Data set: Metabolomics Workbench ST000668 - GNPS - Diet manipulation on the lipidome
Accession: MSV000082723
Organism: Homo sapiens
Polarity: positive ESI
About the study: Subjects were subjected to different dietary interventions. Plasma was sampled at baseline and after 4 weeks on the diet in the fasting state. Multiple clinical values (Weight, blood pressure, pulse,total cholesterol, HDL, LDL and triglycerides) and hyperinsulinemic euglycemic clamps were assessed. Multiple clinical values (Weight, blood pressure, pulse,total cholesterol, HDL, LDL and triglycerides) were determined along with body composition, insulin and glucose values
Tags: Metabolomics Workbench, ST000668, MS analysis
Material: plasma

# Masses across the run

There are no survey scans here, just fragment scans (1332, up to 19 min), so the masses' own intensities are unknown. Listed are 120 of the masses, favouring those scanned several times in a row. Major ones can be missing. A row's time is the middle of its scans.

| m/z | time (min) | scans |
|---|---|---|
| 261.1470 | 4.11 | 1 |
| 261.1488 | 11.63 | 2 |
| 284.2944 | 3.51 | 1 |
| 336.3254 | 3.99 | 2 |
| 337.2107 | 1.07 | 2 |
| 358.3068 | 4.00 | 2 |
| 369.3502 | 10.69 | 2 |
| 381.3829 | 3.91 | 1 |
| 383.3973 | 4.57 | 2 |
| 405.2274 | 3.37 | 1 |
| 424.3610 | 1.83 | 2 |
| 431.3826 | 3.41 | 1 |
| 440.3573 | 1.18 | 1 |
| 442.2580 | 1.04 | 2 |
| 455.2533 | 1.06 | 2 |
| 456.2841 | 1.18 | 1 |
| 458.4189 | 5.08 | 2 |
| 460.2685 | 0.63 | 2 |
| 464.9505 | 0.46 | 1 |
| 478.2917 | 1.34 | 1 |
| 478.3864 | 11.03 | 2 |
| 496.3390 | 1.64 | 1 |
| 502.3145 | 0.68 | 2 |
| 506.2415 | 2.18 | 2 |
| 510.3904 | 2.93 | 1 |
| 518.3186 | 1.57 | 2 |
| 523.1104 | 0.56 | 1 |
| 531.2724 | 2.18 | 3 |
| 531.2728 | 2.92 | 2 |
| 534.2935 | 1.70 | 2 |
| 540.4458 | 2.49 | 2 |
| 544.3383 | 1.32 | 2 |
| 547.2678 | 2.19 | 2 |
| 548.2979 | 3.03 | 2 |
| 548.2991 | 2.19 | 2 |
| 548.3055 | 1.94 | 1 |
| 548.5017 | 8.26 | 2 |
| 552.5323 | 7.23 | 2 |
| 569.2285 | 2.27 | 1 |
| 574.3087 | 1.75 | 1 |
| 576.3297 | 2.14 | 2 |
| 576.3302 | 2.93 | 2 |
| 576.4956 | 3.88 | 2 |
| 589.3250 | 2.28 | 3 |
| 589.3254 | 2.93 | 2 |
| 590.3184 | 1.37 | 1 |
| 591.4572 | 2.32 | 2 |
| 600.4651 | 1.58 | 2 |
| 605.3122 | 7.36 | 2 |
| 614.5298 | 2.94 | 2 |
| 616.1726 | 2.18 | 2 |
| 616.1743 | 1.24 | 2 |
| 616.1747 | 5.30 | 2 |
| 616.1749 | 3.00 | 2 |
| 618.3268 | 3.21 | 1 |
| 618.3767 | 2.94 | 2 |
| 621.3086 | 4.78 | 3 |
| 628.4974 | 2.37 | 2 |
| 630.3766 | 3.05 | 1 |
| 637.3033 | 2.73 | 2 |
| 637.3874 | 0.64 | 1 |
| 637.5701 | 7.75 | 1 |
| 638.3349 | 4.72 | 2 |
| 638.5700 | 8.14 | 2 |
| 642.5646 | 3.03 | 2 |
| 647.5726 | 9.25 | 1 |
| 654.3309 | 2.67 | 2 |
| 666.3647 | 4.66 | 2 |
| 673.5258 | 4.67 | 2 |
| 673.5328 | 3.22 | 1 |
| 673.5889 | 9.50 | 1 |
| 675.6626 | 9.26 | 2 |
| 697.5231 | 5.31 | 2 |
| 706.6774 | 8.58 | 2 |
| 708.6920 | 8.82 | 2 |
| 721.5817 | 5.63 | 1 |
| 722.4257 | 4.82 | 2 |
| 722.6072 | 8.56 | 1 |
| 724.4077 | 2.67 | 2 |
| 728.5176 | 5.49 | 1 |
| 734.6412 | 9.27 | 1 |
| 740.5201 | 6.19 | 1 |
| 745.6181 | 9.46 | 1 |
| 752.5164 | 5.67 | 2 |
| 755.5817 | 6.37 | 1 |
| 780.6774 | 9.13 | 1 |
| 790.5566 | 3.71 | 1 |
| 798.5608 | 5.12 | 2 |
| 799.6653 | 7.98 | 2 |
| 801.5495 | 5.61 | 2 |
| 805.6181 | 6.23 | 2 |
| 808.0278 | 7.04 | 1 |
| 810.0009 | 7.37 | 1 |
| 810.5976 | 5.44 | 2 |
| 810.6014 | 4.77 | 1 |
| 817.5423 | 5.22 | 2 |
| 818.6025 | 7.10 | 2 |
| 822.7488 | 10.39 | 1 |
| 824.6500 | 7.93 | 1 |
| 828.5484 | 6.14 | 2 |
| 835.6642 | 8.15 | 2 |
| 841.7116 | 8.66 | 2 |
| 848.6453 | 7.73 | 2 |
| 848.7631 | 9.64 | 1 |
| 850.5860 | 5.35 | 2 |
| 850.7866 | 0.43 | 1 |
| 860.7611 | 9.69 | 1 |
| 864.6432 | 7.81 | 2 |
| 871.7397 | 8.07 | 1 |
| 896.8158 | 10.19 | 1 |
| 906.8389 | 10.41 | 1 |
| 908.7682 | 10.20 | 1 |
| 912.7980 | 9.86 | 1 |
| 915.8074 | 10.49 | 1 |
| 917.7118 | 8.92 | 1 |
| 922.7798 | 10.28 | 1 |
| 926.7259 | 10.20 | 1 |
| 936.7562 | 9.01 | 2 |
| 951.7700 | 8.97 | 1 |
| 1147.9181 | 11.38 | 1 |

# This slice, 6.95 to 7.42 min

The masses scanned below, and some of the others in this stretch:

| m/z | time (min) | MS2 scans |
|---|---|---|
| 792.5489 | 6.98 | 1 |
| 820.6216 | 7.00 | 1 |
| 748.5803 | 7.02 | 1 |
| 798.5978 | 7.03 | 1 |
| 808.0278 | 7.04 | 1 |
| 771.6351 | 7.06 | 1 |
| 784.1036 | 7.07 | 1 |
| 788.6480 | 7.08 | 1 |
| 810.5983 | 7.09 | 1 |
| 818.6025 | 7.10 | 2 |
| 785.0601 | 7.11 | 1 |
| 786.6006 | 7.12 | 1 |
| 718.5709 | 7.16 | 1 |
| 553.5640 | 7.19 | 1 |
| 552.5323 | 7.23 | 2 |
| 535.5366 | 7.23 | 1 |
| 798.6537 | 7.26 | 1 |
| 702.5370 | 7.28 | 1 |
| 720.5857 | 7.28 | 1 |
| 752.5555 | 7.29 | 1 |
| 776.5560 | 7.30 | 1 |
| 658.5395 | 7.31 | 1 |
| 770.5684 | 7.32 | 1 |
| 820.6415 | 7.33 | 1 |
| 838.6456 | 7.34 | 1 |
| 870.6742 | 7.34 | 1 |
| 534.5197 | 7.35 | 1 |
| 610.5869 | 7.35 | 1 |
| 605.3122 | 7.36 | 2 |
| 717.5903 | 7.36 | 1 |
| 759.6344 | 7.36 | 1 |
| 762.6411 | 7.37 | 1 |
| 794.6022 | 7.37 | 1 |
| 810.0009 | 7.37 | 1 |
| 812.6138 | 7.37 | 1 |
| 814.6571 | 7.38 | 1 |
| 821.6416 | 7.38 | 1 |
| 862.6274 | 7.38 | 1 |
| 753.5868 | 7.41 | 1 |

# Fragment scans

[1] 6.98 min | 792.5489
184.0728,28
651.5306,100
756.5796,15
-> Composition C45H79NO8P+; not identified further.

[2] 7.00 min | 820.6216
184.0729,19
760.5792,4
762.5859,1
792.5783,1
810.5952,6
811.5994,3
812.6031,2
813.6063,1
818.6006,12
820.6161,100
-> ether phosphatidylcholine; PC O-40:6; C48H86NO7P; [M+H]+.
Annotated peaks: 820.6161 precursor; 760.5792 C46H81O6P+•; 184.0729 C5H15NO4P+

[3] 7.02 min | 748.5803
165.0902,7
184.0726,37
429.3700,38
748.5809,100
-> Level 3: PC 33:0 | C41H82NO8P | [M+H]+.
Annotated peaks: 748.5809 precursor; 184.0726 C5H15NO4P+; 165.0902 C10H13O2+

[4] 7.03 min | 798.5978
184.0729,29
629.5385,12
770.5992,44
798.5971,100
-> Composition C45H85NO8P+; not identified further. A better scan would help confirm this.

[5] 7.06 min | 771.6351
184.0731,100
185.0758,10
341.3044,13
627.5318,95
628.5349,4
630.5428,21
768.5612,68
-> Level 3: SM 39:2;O2 | C44H87N2O6P | [M+H]+.
Annotated peaks: 341.3044 C21H41O3+; 184.0731 C5H15NO4P+

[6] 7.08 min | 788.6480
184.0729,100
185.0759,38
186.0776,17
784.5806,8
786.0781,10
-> [M+H]+ of PC O-37:1, C45H90NO7P (rule-based lipid annotation). Sum composition; the individual chains are not resolved.
Annotated peaks: 184.0729 C5H15NO4P+

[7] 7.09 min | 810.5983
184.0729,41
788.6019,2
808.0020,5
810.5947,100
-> Lipid: PC 38:4 (C46H84NO8P, [M+H]+). Only the total of carbons and double bonds is known.
Annotated peaks: 810.5947 precursor; 184.0729 C5H15NO4P+

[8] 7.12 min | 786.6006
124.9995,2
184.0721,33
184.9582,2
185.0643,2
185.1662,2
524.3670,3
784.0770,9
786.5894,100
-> Lipid: PC 36:2 (C44H84NO8P, [M+H]+).
Annotated peaks: 524.3670 C26H55NO7P+; 184.0721 C5H15NO4P+; 124.9995 C2H6O4P+

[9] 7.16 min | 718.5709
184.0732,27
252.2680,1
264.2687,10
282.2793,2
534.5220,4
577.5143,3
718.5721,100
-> ether phosphatidylcholine; PC O-32:1; C40H80NO7P; [M+H]+.
Annotated peaks: 718.5721 precursor; 577.5143 C37H69O4+; 534.5220 C35H68NO2+; 282.2793 C18H36NO+; 264.2687 C18H34N+; 252.2680 C17H34N+; 184.0732 C5H15NO4P+

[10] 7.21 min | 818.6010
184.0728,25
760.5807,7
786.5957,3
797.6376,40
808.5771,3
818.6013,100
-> Lipid: PC O-40:7 (C48H84NO7P, [M+H]+).
Annotated peaks: 818.6013 precursor; 184.0728 C5H15NO4P+

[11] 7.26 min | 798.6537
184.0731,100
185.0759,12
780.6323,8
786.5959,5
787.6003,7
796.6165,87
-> Likely the lipid SM 41:3;O2 (C46H89N2O6P, [M+H]+). What was isolated is the M+1 isotope of that ion. Confidence 0.77.

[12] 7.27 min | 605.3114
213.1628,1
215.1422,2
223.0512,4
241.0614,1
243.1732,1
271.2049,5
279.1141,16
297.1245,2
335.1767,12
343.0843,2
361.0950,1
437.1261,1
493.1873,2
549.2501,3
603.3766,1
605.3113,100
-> Putatively Bis (2,4-di-tert-butylphenyl) pentaerythritol diphosphite (C33H50O6P2, [M+H]+): CC(C)(C)c1ccc(OP2OCC3(CO2)COP(Oc2ccc(C(C)(C)C)cc2C(C)(C)C)OC3)c(C(C)(C)C)c1.
Annotated peaks: 605.3113 precursor; 335.1767 C19H28O3P+; 279.1141 C15H20O3P+; 271.2049 C19H27O+; 243.1732 C17H23O+; 223.0512 C11H12O3P+; 215.1422 C15H19O+; 213.1628 C16H21+

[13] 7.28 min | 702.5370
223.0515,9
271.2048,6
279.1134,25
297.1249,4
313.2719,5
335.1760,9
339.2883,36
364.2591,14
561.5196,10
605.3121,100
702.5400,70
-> Composition C39H77NO7P+; not identified further.

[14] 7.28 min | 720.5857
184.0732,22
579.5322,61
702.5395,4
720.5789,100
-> Candidate ion formulas, none certain: C40H83NO7P+, score 0.44; C47H78NO4+, score 0.10.

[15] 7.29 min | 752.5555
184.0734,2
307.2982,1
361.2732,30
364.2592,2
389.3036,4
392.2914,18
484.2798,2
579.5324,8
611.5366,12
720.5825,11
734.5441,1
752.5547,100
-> Composition C43H79NO7P+; not identified further. Confidence 0.99. Likely class: Glycerophospholipids.
Annotated peaks: 752.5547 precursor; 734.5441 C43H77NO6P+ loss of H2O; 611.5366 C41H71O3+; 579.5324 C37H71O4+; 484.2798 C25H43NO6P+; 389.3036 C25H41O3+; 364.2592 C18H39NO4P+; 361.2732 C23H37O3+; 307.2982 C21H39O+; 184.0734 C5H15NO4P+

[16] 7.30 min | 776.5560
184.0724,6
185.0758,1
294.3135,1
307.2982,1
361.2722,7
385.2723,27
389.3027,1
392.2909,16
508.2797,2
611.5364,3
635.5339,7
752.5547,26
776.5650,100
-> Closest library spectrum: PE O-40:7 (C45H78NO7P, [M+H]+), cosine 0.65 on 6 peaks; too weak to name it. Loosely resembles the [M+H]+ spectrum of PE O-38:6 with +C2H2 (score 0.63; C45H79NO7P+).

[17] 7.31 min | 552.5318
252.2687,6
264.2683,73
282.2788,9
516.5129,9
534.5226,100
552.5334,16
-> [M+H]+ of Cer 18:1;O2/17:0, C35H69NO3 (rule-based lipid annotation).
Annotated peaks: 552.5334 precursor; 534.5226 C35H68NO2+ loss of H2O; 516.5129 C35H66NO+ loss of 2 H2O; 282.2788 C18H36NO+; 264.2683 C18H34N+; 252.2687 C17H34N+

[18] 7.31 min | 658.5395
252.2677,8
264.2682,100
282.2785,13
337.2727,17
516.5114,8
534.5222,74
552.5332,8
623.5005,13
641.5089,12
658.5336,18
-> Composition C41H72NO5+; not identified further. Confidence 0.91. Likely class: Glycerolipids. A better scan would help confirm this.
Annotated peaks: 658.5336 precursor; 641.5089 C41H69O5+ loss of NH3; 623.5005 C41H67O4+ loss of H2O + NH3; 534.5222 C35H68NO2+; 516.5114 C35H66NO+; 337.2727 C21H37O3+; 282.2785 C18H36NO+; 264.2682 C18H34N+; 252.2677 C17H34N+

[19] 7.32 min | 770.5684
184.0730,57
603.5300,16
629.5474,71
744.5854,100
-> Composition C43H81NO8P+; not identified further. Confidence 0.97. Likely class: Glycerophospholipids.
Annotated peaks: 629.5474 C41H73O4+; 603.5300 C39H71O4+; 184.0730 C5H15NO4P+

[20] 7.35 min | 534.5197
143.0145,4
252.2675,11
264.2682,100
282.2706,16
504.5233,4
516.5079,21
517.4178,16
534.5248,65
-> The ion is best explained as C35H68NO2+.
Annotated peaks: 534.5248 precursor; 264.2682 C18H34N+; 252.2675 C17H34N+

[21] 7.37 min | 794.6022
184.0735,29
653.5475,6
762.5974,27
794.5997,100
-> Likely the lipid PC O-38:5 (C46H84NO7P, [M+H]+). Confidence 0.81.
Annotated peaks: 794.5997 precursor; 184.0735 C5H15NO4P+

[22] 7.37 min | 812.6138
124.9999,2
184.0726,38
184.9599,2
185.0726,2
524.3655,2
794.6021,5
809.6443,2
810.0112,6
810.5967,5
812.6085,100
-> [M+H]+ of PC 38:3, C46H86NO8P (rule-based lipid annotation).
Annotated peaks: 812.6085 precursor; 794.6021 C46H85NO7P+ loss of H2O; 184.0726 C5H15NO4P+; 124.9999 C2H6O4P+

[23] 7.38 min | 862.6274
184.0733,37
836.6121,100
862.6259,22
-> C50H89NO8P+; most likely C50H88NO8P as [M+H]+. No structure assigned. Confidence 0.72. Likely class: Glycerophospholipids.
Annotated peaks: 862.6259 precursor; 836.6121 C48H87NO8P+ loss of C2H2; 184.0733 C5H15NO4P+

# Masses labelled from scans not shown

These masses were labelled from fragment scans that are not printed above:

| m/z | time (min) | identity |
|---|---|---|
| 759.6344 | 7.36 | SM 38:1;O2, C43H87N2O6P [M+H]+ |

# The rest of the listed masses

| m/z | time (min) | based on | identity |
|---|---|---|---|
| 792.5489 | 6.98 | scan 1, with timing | probably C45H79NO8P+, though it may just be [M+2Na-H]+ of the molecule that gives 748.5803 (PC 33:0) |
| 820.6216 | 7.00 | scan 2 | PC O-40:6, C48H86NO7P [M+H]+ |
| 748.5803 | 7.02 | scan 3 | PC 33:0, C41H82NO8P [M+H]+ |
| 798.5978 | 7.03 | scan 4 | probably C45H85NO8P+ |
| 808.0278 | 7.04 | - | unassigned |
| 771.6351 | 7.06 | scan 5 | SM 39:2;O2, C44H87N2O6P [M+H]+ |
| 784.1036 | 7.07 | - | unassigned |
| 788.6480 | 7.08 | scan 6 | PC O-37:1, C45H90NO7P [M+H]+ |
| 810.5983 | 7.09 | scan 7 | PC 38:4, C46H84NO8P [M+H]+ |
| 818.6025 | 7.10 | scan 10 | PC O-40:7, C48H84NO7P [M+H]+ |
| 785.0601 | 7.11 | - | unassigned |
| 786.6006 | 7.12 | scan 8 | PC 36:2, C44H84NO8P [M+H]+ |
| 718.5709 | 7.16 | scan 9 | PC O-32:1, C40H80NO7P [M+H]+ |
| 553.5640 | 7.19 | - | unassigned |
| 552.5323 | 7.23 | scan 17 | Cer 18:1;O2/17:0, C35H69NO3 [M+H]+ |
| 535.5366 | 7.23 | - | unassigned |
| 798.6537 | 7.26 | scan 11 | perhaps an isotope peak of C46H90N2O6P+ |
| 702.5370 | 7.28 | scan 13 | probably C39H77NO7P+ |
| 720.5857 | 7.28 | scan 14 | unassigned |
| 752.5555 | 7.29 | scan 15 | C43H79NO7P+ |
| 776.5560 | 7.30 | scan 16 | unassigned |
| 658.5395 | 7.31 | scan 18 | probably C41H72NO5+ |
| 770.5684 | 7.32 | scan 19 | C43H81NO8P+ |
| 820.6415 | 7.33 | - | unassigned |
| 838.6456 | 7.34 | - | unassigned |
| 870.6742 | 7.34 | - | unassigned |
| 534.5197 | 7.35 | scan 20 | C35H68NO2+ |
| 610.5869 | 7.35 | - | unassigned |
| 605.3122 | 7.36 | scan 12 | putatively Bis (2,4-di-tert-butylphenyl) pentaerythritol diphosphite, C33H50O6P2 [M+H]+, usually a lab contaminant |
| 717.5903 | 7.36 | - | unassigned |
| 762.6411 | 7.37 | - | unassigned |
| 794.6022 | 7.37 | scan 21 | likely PC O-38:5, C46H84NO7P [M+H]+ |
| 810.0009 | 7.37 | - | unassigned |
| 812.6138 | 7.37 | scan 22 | PC 38:3, C46H86NO8P [M+H]+ |
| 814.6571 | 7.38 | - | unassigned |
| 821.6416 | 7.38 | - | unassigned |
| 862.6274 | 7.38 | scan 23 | probably C50H88NO8P [M+H]+ |
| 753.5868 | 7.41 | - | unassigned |